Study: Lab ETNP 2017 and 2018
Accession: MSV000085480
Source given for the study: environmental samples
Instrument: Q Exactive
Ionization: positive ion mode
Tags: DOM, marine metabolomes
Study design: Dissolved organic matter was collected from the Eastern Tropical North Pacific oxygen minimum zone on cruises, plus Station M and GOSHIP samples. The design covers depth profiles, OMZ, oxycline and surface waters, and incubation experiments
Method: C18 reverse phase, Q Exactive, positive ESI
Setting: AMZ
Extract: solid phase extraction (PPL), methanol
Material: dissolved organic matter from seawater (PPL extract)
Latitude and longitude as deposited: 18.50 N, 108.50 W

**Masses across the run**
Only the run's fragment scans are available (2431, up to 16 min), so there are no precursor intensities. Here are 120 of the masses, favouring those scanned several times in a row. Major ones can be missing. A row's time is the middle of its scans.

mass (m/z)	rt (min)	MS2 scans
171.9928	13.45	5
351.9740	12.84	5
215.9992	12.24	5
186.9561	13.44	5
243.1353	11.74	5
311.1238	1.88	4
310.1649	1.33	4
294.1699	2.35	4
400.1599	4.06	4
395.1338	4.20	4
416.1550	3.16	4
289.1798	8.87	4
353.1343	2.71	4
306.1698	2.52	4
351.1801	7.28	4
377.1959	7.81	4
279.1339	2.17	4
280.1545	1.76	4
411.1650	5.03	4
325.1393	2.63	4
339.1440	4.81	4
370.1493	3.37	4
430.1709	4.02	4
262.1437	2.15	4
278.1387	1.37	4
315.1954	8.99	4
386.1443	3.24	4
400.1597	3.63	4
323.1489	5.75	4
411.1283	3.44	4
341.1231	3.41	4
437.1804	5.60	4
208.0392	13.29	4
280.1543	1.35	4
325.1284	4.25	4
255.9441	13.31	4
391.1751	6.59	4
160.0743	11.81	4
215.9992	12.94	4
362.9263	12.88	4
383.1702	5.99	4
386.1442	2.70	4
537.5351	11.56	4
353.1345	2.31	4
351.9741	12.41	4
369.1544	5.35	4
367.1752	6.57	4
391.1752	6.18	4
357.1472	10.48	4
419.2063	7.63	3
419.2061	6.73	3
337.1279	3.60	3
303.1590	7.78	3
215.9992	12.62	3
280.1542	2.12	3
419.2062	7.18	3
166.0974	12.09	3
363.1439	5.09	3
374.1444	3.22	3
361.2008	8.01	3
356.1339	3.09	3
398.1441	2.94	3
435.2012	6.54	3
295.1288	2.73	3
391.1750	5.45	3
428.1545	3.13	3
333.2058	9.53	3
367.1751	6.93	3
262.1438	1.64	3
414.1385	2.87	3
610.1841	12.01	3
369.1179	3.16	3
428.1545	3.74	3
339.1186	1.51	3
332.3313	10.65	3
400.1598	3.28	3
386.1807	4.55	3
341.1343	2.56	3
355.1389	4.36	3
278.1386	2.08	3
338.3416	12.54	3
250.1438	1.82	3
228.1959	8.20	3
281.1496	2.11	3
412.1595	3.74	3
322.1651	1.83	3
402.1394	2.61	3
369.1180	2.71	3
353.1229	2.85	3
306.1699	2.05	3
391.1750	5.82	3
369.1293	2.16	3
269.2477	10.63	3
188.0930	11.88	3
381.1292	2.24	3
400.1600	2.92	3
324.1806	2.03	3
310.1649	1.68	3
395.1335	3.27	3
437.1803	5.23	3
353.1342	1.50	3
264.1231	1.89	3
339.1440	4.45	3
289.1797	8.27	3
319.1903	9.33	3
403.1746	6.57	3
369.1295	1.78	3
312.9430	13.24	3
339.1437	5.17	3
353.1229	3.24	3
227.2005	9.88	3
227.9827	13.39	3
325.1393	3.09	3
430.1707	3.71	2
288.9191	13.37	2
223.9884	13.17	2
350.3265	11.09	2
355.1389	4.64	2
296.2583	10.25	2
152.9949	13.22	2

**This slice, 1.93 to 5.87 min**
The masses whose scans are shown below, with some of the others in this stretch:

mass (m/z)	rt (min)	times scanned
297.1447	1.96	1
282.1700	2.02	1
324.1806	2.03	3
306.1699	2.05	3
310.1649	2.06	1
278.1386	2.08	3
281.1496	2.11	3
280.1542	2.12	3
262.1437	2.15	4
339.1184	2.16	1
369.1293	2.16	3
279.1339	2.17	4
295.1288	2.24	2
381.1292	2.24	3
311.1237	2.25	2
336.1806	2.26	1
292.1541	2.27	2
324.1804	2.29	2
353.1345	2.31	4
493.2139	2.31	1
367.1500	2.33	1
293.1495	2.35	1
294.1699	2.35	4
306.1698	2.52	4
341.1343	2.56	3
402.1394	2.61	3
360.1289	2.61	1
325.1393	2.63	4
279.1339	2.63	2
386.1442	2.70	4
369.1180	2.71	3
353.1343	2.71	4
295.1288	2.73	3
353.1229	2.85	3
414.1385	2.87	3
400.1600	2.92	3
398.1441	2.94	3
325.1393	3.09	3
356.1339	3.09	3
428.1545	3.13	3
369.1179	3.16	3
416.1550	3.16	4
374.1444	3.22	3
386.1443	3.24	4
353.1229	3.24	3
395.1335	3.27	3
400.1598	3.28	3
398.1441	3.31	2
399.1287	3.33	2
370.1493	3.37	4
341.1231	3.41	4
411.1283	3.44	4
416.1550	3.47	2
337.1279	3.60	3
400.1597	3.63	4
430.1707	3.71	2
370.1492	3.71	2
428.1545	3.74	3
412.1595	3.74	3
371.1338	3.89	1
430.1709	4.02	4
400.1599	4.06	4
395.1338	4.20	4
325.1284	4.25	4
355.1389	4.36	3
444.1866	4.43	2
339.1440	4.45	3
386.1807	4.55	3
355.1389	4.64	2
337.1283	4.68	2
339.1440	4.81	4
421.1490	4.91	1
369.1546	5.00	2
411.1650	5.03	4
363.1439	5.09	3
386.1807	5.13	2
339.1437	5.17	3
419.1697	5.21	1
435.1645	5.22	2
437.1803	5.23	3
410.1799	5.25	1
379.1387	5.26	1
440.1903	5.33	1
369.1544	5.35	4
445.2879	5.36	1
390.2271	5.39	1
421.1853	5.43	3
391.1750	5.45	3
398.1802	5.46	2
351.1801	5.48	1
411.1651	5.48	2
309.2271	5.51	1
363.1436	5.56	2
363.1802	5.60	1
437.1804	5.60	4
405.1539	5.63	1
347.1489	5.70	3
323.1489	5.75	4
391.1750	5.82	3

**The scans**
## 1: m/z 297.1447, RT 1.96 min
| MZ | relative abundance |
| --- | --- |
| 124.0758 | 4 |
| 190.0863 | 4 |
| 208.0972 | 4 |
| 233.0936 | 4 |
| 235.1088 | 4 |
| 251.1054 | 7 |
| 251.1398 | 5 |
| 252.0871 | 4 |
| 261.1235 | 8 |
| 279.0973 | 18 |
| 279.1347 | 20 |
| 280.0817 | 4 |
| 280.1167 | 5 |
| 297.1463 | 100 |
Tentative composition C14H21N2O5+.
Peaks:
- 297.1463 precursor
- 279.1347 C14H19N2O4+ (loss of H2O)
- 261.1235 C14H17N2O3+ (loss of 2 H2O)
- 252.0871 C12H14NO5+ (loss of C2H7N)
- 251.1398 C13H19N2O3+ (loss of CH2O2)
- 235.1088 C12H15N2O3+ (loss of C2H6O2)
- 208.0972 C11H14NO3+ (loss of C3H7NO2)
- 190.0863 C11H12NO2+
- 124.0758 C7H10NO+

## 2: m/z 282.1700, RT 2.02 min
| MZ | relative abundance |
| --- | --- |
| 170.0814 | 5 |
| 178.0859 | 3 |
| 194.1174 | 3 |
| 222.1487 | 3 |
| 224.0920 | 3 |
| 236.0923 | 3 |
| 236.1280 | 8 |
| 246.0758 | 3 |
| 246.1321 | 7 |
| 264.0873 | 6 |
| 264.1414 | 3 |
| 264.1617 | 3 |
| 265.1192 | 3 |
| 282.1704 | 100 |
Likely formula C15H23NO4 ([M+H]+, ion C15H24NO4+).
Peaks:
- 282.1704 precursor
- 236.1280 C13H18NO3+ (loss of C2H6O)
- 224.0920 C11H14NO4+ (loss of C4H10)
- 222.1487 C13H20NO2+ (loss of C2H4O2)
- 194.1174 C11H16NO2+ (loss of C4H8O2)
- 178.0859 C10H12NO2+
- 170.0814 C8H12NO3+

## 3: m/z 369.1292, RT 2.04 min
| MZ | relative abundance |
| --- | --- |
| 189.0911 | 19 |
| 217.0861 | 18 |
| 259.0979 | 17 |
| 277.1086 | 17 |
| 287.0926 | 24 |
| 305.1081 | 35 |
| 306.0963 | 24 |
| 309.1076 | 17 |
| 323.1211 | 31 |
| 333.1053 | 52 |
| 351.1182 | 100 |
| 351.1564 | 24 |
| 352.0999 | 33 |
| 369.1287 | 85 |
The ion is C16H21N2O8+. A better scan would help confirm this.
Peaks:
- 369.1287 precursor
- 351.1182 C16H19N2O7+ (loss of H2O)
- 309.1076 C14H17N2O6+ (loss of C2H4O2)
- 306.0963 C15H16NO6+ (loss of CH5NO2)
- 217.0861 C13H13O3+
- 189.0911 C12H13O2+

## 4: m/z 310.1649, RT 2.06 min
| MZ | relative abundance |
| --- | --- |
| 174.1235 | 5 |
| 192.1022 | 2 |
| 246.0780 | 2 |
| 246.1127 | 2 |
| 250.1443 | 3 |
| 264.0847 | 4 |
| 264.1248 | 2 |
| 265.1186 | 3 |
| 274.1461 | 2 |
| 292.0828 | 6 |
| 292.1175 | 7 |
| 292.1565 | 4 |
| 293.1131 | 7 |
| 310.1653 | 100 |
Tentative composition C16H24NO5+.

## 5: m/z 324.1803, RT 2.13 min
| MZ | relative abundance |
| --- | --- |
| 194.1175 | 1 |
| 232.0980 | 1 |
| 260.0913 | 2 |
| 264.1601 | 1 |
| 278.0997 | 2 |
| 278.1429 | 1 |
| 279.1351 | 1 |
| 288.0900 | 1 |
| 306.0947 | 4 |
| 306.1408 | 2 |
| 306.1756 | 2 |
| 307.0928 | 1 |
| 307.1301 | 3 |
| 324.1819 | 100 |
Tentative composition C17H26NO5+. A better scan would help confirm this.

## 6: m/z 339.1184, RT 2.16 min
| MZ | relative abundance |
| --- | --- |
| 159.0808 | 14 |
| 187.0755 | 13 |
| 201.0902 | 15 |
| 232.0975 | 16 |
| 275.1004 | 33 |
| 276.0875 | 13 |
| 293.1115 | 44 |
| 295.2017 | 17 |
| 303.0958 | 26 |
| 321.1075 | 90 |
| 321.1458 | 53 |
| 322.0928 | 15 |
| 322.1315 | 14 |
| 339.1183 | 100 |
Tentative composition C15H19N2O7+.
Peaks:
- 339.1183 precursor
- 322.0928 C15H16NO7+ (loss of NH3)
- 321.1075 C15H17N2O6+ (loss of H2O)
- 276.0875 C14H14NO5+ (loss of CH5NO2)
- 275.1004 C11H17NO7+•
- 232.0975 C13H14NO3+
- 201.0902 C13H13O2+
- 187.0755 C12H11O2+
- 159.0808 C11H11O+

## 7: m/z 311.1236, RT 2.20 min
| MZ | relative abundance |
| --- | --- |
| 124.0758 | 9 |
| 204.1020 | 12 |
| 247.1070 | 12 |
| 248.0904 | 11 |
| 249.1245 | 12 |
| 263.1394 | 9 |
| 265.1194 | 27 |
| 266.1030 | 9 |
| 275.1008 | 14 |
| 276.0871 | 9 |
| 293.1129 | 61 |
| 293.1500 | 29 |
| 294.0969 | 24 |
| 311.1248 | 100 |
Likely formula C14H18N2O6 ([M+H]+, ion C14H19N2O6+).
Peaks:
- 311.1248 precursor
- 294.0969 C14H16NO6+ (loss of NH3)
- 293.1129 C14H17N2O5+ (loss of H2O)
- 276.0871 C14H14NO5+ (loss of H2O + NH3)
- 266.1030 C13H16NO5+ (loss of CH3NO)
- 265.1194 C13H17N2O4+ (loss of CH2O2)
- 247.1070 C13H15N2O3+ (loss of CH2O2 + H2O)
- 204.1020 C12H14NO2+
- 124.0758 C7H10NO+

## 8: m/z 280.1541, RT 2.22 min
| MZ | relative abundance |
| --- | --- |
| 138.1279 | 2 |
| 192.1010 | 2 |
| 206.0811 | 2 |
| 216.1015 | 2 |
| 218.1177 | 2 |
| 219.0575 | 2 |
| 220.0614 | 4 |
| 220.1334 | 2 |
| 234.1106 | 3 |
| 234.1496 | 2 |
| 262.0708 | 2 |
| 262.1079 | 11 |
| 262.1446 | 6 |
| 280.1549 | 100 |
Tentative composition C15H22NO4+.

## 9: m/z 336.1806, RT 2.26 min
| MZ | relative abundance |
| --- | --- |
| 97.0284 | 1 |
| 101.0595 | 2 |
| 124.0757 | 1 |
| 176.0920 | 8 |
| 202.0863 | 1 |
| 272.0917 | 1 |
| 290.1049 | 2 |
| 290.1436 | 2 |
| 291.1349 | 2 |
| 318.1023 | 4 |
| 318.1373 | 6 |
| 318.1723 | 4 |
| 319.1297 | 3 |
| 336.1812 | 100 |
Tentative composition C18H26NO5+. A better scan would help confirm this.

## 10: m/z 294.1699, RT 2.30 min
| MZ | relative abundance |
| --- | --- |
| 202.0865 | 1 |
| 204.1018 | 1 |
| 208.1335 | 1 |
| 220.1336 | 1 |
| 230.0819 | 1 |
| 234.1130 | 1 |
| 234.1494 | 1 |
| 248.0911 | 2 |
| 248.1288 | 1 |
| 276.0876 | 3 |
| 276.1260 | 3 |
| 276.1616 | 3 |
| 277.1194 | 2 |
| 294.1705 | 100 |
Tentative composition C16H24NO4+.

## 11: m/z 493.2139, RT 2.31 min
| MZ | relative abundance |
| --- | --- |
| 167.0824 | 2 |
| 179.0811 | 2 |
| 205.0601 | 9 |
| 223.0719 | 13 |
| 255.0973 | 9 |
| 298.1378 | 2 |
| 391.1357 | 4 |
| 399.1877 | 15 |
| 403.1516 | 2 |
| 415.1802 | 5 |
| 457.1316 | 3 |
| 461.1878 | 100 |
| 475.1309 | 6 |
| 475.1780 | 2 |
Neutral losses: CH4O to 461.1878. Tentative formulas, best first: C19H33N4O11+, score 0.23.

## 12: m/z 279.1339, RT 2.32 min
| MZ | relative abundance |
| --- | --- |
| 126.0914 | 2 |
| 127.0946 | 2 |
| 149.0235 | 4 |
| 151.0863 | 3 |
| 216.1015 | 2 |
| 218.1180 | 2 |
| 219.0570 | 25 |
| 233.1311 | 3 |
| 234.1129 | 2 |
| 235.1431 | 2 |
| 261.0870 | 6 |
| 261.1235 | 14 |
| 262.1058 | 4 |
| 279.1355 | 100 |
The ion is C14H19N2O4+. A better scan would help confirm this.

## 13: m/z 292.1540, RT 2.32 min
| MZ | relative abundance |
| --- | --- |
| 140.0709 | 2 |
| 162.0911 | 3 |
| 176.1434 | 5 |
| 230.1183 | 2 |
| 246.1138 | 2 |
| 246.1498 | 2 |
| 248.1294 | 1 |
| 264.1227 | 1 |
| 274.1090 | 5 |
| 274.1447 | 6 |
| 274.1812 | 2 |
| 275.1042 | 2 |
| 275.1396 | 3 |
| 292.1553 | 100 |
Likely formula C16H21NO4 ([M+H]+, ion C16H22NO4+).
Peaks:
- 292.1553 precursor
- 274.1447 C16H20NO3+ (loss of H2O)
- 264.1227 C14H18NO4+ (loss of C2H4)
- 246.1498 C15H20NO2+ (loss of CH2O2)
- 230.1183 C14H16NO2+ (loss of C2H6O2)
- 176.1434 C12H18N+
- 162.0911 C10H12NO+
- 140.0709 C7H10NO2+

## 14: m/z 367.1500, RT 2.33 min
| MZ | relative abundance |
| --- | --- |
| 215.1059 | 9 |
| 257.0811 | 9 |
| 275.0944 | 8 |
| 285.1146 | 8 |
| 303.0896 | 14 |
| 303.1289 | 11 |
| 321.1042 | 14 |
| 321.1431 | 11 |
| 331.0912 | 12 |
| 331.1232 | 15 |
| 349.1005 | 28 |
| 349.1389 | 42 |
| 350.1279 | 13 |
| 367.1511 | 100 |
The ion is C17H23N2O7+. A better scan would help confirm this.
Peaks:
- 367.1511 precursor
- 349.1389 C17H21N2O6+ (loss of H2O)
- 257.0811 C15H13O4+
- 215.1059 C14H15O2+

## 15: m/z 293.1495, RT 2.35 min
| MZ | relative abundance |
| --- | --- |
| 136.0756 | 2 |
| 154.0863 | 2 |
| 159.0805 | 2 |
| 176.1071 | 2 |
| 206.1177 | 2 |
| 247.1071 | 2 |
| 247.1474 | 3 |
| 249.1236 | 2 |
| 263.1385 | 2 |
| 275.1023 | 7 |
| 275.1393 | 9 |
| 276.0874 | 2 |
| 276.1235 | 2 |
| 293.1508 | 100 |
Tentative composition C15H21N2O4+.
Peaks:
- 293.1508 precursor
- 276.1235 C15H18NO4+ (loss of NH3)
- 275.1393 C15H19N2O3+ (loss of H2O)
- 263.1385 C14H19N2O3+ (loss of CH2O)
- 249.1236 C13H17N2O3+ (loss of C2H4O)
- 247.1071 C13H15N2O3+ (loss of C2H6O)
- 206.1177 C12H16NO2+ (loss of C3H5NO2)
- 176.1071 C11H14NO+
- 159.0805 C11H11O+
- 154.0863 C8H12NO2+
- 136.0756 C8H10NO+

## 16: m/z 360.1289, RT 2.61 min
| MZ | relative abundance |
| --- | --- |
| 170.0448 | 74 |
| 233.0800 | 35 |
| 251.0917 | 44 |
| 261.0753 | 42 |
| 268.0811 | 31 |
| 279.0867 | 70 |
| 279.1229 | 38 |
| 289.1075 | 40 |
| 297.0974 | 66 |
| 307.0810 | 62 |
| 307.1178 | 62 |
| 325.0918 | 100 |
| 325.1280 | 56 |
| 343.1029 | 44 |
The ion is C15H22NO9+.
Peaks:
- 343.1029 C15H19O9+ (loss of NH3)
- 325.0918 C15H17O8+ (loss of H2O + NH3)
- 307.0810 C15H15O7+ (loss of 2 H2O + NH3)
- 297.0974 C14H17O7+ (loss of CH5NO2)
- 279.0867 C14H15O6+
- 268.0811 C12H14NO6+ (loss of C3H8O3)
- 261.0753 C14H13O5+
- 251.0917 C13H15O5+
- 233.0800 C13H13O4+
- 170.0448 C7H8NO4+

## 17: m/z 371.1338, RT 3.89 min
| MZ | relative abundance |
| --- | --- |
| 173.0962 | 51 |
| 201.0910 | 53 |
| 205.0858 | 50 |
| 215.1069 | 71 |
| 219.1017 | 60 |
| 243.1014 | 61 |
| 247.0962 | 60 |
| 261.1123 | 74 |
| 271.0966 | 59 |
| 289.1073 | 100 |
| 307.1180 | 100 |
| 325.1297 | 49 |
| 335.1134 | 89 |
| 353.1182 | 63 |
The ion is C17H23O9+.
Peaks:
- 335.1134 C17H19O7+ (loss of 2 H2O)
- 307.1180 C16H19O6+ (loss of CH2O2 + H2O)
- 289.1073 C16H17O5+
- 271.0966 C16H15O4+
- 261.1123 C15H17O4+
- 247.0962 C14H15O4+
- 243.1014 C15H15O3+
- 219.1017 C13H15O3+
- 215.1069 C14H15O2+
- 205.0858 C12H13O3+
- 201.0910 C13H13O2+
- 173.0962 C12H13O+

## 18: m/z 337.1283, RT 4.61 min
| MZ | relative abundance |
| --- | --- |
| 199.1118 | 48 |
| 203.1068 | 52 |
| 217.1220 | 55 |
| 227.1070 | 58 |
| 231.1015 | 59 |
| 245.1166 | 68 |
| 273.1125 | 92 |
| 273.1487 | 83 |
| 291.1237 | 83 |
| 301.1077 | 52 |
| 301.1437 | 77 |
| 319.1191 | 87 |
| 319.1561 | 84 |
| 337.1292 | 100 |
The ion is C17H21O7+.
Peaks:
- 337.1292 precursor
- 301.1077 C17H17O5+ (loss of 2 H2O)
- 291.1237 C16H19O5+ (loss of CH2O2)
- 273.1125 C16H17O4+ (loss of CH2O2 + H2O)
- 245.1166 C15H17O3+ (loss of C2H4O4)
- 231.1015 C14H15O3+
- 227.1070 C15H15O2+
- 217.1220 C14H17O2+
- 203.1068 C13H15O2+
- 199.1118 C14H15O+

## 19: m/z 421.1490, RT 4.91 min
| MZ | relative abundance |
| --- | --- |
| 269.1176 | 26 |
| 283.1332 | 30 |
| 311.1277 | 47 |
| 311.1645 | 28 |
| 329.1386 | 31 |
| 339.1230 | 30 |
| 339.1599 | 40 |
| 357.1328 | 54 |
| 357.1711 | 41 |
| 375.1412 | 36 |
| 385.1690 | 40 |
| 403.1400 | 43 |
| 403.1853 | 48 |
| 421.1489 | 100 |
The ion is C21H25O9+.
Peaks:
- 421.1489 precursor
- 403.1400 C21H23O8+ (loss of H2O)
- 357.1328 C20H21O6+ (loss of CH2O2 + H2O)
- 339.1230 C20H19O5+
- 329.1386 C19H21O5+ (loss of C2H4O4)
- 311.1277 C19H19O4+
- 283.1332 C18H19O3+
- 269.1176 C17H17O3+

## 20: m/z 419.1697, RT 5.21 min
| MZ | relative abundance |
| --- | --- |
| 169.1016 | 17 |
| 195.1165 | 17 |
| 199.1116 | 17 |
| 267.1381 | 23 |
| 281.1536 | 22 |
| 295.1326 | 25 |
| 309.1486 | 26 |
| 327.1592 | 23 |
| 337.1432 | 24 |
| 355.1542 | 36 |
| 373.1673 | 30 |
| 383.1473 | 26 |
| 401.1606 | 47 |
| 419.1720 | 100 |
The ion is C22H27O8+.
Peaks:
- 419.1720 precursor
- 401.1606 C22H25O7+ (loss of H2O)
- 355.1542 C21H23O5+ (loss of CH2O2 + H2O)
- 337.1432 C21H21O4+
- 327.1592 C20H23O4+ (loss of C2H4O4)
- 309.1486 C20H21O3+
- 295.1326 C19H19O3+
- 281.1536 C19H21O2+
- 267.1381 C18H19O2+
- 199.1116 C14H15O+
- 195.1165 C15H15+
- 169.1016 C13H13+

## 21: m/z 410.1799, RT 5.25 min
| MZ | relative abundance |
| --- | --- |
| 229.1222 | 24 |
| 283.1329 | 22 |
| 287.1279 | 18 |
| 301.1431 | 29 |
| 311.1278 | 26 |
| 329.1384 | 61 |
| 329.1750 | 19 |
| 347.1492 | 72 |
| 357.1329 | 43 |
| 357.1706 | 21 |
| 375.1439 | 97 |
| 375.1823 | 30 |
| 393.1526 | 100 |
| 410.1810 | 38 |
Likely formula C20H24O8 ([M+NH4]+, ion C20H28NO8+).
Peaks:
- 410.1810 precursor
- 375.1439 C20H23O7+ (loss of H2O + NH3)
- 357.1329 C20H21O6+ (loss of 2 H2O + NH3)
- 347.1492 C19H23O6+ (loss of CH5NO2)
- 329.1384 C19H21O5+
- 311.1278 C19H19O4+
- 301.1431 C18H21O4+
- 287.1279 C17H19O4+
- 283.1329 C18H19O3+
- 229.1222 C15H17O2+

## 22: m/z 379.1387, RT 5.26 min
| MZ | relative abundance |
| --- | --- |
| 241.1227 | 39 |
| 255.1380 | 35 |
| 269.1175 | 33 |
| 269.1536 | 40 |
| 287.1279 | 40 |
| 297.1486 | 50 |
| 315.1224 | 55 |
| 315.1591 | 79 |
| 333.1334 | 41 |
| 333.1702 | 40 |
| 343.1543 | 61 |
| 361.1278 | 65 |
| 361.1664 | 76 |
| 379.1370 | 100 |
The ion is C19H23O8+.
Peaks:
- 379.1370 precursor
- 361.1278 C19H21O7+ (loss of H2O)
- 333.1334 C18H21O6+ (loss of CH2O2)
- 315.1224 C18H19O5+ (loss of CH2O2 + H2O)
- 287.1279 C17H19O4+ (loss of C2H4O4)
- 269.1175 C17H17O3+
- 255.1380 C17H19O2+
- 241.1227 C16H17O2+

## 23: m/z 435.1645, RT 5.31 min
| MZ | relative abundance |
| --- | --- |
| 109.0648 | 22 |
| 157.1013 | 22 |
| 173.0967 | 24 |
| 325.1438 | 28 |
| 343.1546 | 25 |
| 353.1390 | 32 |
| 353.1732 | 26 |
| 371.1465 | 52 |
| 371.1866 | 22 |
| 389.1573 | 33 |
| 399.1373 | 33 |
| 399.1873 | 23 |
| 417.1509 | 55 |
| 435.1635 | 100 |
The ion is C22H27O9+.
Peaks:
- 435.1635 precursor
- 353.1390 C21H21O5+
- 343.1546 C20H23O5+ (loss of C2H4O4)
- 325.1438 C20H21O4+
- 173.0967 C12H13O+
- 157.1013 C12H13+
- 109.0648 C7H9O+

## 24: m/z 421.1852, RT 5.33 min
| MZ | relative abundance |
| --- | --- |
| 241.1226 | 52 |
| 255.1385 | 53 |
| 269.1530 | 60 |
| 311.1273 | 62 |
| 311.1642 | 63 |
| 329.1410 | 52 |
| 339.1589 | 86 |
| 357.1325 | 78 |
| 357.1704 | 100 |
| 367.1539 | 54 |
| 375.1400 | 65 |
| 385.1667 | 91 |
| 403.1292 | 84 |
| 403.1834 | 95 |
Likely formula C22H28O8 ([M+H]+, ion C22H29O8+).
Peaks:
- 367.1539 C22H23O5+ (loss of 3 H2O)
- 357.1704 C21H25O5+ (loss of CH2O2 + H2O)
- 357.1325 C20H21O6+
- 339.1589 C21H23O4+
- 311.1642 C20H23O3+
- 311.1273 C19H19O4+
- 269.1530 C18H21O2+
- 255.1385 C17H19O2+
- 241.1226 C16H17O2+

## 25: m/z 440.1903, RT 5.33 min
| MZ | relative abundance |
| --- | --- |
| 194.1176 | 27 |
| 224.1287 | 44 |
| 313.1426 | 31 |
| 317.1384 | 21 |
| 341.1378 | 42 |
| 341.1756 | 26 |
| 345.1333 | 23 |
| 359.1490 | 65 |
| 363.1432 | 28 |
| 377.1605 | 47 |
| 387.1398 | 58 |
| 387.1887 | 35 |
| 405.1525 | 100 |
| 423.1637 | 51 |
The ion is C21H30NO9+.
Peaks:
- 423.1637 C21H27O9+ (loss of NH3)
- 387.1887 C18H29NO8+•
- 377.1605 C20H25O7+ (loss of CH5NO2)
- 363.1432 C19H23O7+ (loss of C2H7NO2)
- 359.1490 C20H23O6+
- 345.1333 C19H21O6+
- 341.1378 C20H21O5+
- 317.1384 C18H21O5+
- 313.1426 C19H21O4+
- 224.1287 C12H18NO3+
- 194.1176 C11H16NO2+

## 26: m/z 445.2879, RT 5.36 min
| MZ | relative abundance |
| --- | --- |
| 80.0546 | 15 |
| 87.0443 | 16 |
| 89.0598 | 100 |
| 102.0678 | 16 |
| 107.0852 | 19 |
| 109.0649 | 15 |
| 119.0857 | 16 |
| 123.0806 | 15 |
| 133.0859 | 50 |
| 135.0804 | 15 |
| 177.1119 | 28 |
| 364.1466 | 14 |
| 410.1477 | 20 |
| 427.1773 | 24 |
Low-mass fragments fit 135.0804 C9H11O+, 133.0859 C6H13O3+, 123.0806 C8H11O+, 119.0857 C9H11+, 109.0649 C7H9O+, 107.0852 C8H11+, 89.0598 C4H9O2+, 87.0443 C4H7O2+.

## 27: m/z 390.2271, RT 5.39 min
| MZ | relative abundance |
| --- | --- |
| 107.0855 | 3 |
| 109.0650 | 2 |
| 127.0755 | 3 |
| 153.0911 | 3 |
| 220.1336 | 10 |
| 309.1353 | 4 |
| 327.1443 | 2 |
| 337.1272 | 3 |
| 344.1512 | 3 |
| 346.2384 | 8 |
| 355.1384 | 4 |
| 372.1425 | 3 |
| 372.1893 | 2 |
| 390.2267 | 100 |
Tentative composition C22H32NO5+.
Peaks:
- 390.2267 precursor
- 346.2384 C21H32NO3+ (loss of CO2)
- 220.1336 C13H18NO2+
- 153.0911 C9H13O2+
- 127.0755 C7H11O2+
- 109.0650 C7H9O+
- 107.0855 C8H11+

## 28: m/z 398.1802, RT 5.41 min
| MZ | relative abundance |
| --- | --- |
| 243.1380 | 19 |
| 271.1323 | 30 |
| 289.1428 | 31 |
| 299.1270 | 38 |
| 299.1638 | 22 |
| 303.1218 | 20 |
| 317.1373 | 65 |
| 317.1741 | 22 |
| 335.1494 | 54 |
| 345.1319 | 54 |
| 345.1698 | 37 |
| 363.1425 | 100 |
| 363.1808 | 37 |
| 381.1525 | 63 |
Likely formula C19H24O8 ([M+NH4]+, ion C19H28NO8+).
Peaks:
- 335.1494 C18H23O6+ (loss of CH5NO2)
- 317.1373 C18H21O5+
- 303.1218 C17H19O5+
- 299.1270 C18H19O4+
- 289.1428 C17H21O4+
- 271.1323 C17H19O3+
- 243.1380 C16H19O2+

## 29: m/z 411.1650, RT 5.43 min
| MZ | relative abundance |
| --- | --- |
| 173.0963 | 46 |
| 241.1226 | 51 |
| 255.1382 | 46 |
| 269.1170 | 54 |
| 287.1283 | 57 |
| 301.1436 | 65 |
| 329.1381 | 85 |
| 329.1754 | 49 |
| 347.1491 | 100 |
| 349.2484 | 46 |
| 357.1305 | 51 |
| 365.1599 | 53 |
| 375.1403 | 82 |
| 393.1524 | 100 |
[M+H]+ of C20H26O9; a weak lead is Bruceine D, CC1=CC(=O)C(O)C2(C)C1CC1OC(=O)C(O)C3(O)C4(C)OCC13C2C(O)C4O or something close to it.
Peaks:
- 365.1599 C19H25O7+ (loss of CH2O2)
- 347.1491 C19H23O6+ (loss of CH2O2 + H2O)
- 329.1381 C19H21O5+
- 301.1436 C18H21O4+
- 287.1283 C17H19O4+
- 269.1170 C17H17O3+
- 255.1382 C17H19O2+
- 241.1226 C16H17O2+
- 173.0963 C12H13O+

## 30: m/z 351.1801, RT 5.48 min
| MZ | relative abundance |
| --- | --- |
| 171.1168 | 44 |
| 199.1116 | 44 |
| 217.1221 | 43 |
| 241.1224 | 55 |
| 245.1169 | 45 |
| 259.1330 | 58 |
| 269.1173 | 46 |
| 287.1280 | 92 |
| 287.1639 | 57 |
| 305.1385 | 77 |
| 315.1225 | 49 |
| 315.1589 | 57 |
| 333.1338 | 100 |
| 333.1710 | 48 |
Likely formula C19H26O6 ([M+H]+, ion C19H27O6+).
Peaks:
- 315.1589 C19H23O4+ (loss of 2 H2O)
- 305.1385 C17H21O5+ (loss of C2H6O)
- 287.1639 C18H23O3+ (loss of CH2O2 + H2O)
- 287.1280 C17H19O4+
- 269.1173 C17H17O3+
- 259.1330 C16H19O3+ (loss of C3H8O3)
- 245.1169 C15H17O3+
- 241.1224 C16H17O2+
- 217.1221 C14H17O2+
- 199.1116 C14H15O+
- 171.1168 C13H15+

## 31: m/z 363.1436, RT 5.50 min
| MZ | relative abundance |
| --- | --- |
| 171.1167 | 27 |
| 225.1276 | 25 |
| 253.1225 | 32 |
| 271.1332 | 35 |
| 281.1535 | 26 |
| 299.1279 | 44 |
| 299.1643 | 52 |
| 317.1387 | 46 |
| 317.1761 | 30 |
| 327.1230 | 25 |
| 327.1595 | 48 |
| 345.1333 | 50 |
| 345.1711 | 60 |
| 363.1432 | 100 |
Likely formula C19H22O7 ([M+H]+, ion C19H23O7+).
Peaks:
- 363.1432 precursor
- 345.1333 C19H21O6+ (loss of H2O)
- 327.1230 C19H19O5+ (loss of 2 H2O)
- 317.1387 C18H21O5+ (loss of CH2O2)
- 299.1279 C18H19O4+ (loss of CH2O2 + H2O)
- 271.1332 C17H19O3+ (loss of C2H4O4)
- 253.1225 C17H17O2+
- 225.1276 C16H17O+
- 171.1167 C13H15+

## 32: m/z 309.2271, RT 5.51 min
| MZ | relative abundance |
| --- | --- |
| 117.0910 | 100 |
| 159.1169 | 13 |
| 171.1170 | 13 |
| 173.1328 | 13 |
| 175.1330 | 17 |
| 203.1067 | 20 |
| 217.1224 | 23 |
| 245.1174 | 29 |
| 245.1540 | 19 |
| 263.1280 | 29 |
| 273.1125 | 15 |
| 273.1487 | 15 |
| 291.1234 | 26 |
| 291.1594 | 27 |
Likely formula C15H32O6 ([M+H]+, ion C15H33O6+). Some main peaks are unassigned, so the spectrum may be mixed.

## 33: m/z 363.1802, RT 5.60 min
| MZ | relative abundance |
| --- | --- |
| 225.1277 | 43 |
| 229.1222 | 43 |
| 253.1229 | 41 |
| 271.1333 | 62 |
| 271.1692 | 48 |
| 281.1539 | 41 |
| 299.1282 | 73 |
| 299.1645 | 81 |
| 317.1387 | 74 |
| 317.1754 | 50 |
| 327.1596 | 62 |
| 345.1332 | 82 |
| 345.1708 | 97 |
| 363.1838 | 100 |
Neutral losses: H2O to 345.1708, 2 H2O to 327.1596, C2H6O to 317.1387, CH2O2 + H2O to 299.1645.

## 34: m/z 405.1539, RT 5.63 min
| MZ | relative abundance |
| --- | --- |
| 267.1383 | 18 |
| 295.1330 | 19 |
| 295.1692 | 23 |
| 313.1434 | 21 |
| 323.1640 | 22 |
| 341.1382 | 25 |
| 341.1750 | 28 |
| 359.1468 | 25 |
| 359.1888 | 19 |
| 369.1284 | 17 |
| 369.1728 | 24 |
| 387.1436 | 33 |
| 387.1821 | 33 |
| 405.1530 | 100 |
Probably not a sample metabolite as such: calcium adduct ion, CaC15H29N2O8+.

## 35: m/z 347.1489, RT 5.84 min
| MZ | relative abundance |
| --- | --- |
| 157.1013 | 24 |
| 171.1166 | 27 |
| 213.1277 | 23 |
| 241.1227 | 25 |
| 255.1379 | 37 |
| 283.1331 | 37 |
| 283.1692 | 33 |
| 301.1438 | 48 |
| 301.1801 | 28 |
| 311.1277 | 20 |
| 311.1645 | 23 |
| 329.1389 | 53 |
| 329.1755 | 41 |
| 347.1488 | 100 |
Likely formula C19H22O6 ([M+H]+, ion C19H23O6+).
Peaks:
- 347.1488 precursor
- 329.1389 C19H21O5+ (loss of H2O)
- 311.1277 C19H19O4+ (loss of 2 H2O)
- 301.1438 C18H21O4+ (loss of CH2O2)
- 283.1331 C18H19O3+ (loss of CH2O2 + H2O)
- 255.1379 C17H19O2+ (loss of C2H4O4)
- 241.1227 C16H17O2+
- 213.1277 C15H17O+
- 171.1166 C13H15+
- 157.1013 C12H13+
Ranked candidates for C19H22O6 [M+H]+:
- Gibberellic acid, C=C1CC23CC1(O)CCC2C12C=CC(O)C(C)(C(=O)O1)C2C3C(=O)O 0.09
- Ponalactone A, CC(C)C1OC(=O)C=C2C1=CC1OC(=O)C3(C)C(O)C4OC4C2(C)C13 0.06
- other 0.85

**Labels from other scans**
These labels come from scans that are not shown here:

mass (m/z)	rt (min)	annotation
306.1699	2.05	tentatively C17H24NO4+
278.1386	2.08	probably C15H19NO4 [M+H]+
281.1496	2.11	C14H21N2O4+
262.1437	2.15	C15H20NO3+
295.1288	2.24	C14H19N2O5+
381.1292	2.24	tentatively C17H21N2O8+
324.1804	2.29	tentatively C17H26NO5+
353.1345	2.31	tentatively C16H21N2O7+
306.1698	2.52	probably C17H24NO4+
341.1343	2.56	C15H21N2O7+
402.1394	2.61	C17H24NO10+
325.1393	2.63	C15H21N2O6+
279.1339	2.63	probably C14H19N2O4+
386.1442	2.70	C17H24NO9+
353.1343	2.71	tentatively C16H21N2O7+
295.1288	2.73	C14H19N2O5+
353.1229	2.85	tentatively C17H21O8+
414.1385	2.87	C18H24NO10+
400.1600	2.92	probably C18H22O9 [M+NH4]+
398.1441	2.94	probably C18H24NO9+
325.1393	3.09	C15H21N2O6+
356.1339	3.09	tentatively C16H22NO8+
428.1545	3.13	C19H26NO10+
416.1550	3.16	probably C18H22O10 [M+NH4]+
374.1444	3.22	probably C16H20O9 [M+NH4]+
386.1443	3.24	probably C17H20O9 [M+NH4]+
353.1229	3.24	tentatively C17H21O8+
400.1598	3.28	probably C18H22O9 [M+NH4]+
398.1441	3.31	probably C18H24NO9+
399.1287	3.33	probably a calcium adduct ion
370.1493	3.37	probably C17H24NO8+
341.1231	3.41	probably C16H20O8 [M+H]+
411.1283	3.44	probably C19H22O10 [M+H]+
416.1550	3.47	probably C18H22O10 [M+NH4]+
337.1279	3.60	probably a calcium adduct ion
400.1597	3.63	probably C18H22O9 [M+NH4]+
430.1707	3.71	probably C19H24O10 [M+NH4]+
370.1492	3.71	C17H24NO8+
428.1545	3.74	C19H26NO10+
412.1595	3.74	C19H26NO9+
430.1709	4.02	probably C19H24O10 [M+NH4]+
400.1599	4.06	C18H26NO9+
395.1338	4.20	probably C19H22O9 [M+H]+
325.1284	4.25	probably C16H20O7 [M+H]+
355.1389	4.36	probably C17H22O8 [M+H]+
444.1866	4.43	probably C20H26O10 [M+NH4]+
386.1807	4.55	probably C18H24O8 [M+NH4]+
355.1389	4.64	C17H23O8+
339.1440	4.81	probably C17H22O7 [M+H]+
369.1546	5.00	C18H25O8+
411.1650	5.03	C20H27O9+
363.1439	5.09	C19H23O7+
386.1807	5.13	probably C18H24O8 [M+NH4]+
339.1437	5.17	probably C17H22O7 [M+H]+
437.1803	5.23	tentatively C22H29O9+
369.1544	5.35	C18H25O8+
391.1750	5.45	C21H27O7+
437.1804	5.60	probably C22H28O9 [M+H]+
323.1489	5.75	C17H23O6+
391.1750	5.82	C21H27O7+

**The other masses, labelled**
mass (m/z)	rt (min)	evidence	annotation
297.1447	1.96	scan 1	tentatively C14H21N2O5+
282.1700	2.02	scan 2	probably C15H23NO4 [M+H]+
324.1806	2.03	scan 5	tentatively C17H26NO5+
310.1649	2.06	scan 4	tentatively C16H24NO5+
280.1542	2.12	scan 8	tentatively C15H22NO4+
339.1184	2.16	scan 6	tentatively C15H19N2O7+
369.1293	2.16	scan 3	probably C16H21N2O8+
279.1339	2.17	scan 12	probably C14H19N2O4+
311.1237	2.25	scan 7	probably C14H18N2O6 [M+H]+
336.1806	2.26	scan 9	tentatively C18H26NO5+
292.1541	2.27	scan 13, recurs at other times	probably C16H21NO4 [M+H]+ (perhaps background, or a peak's tail)
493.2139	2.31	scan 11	unknown
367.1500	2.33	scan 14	probably C17H23N2O7+
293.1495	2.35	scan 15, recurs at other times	tentatively C15H21N2O4+ (perhaps background, or a peak's tail)
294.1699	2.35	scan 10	tentatively C16H24NO4+
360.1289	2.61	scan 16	C15H22NO9+
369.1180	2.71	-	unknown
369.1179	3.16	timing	probably [M+H]+ of the molecule that gives 386.1443 (C17H20O9)
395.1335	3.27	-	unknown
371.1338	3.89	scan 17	C17H23O9+
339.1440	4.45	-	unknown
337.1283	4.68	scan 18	C17H21O7+
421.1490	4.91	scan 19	C21H25O9+
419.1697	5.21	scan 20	C22H27O8+
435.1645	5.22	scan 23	C22H27O9+
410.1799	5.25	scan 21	probably C20H24O8 [M+NH4]+
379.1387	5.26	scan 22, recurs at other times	C19H23O8+ (perhaps background, or a peak's tail)
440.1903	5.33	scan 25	C21H30NO9+
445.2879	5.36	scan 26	unknown
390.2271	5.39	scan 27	tentatively C22H32NO5+
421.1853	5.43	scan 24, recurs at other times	probably C22H28O8 [M+H]+ (perhaps background, or a peak's tail)
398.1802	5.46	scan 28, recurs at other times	probably C19H24O8 [M+NH4]+ (perhaps background, or a peak's tail)
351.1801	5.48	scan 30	probably C19H26O6 [M+H]+
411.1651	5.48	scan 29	tentatively Bruceine D or an isomer, C20H26O9 [M+H]+
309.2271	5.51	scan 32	probably C15H32O6 [M+H]+ (the spectrum may be mixed)
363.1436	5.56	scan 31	probably C19H22O7 [M+H]+
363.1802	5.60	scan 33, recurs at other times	unknown (perhaps background, or a peak's tail)
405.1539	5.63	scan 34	probably a calcium adduct ion
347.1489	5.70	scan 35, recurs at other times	probably C19H22O6 [M+H]+ (perhaps background, or a peak's tail)

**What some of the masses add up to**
- At 3.24 min, 2 masses probably come from one molecule, C17H20O9: 386.1443 [M+NH4]+ and 369.1179 [M+H]+.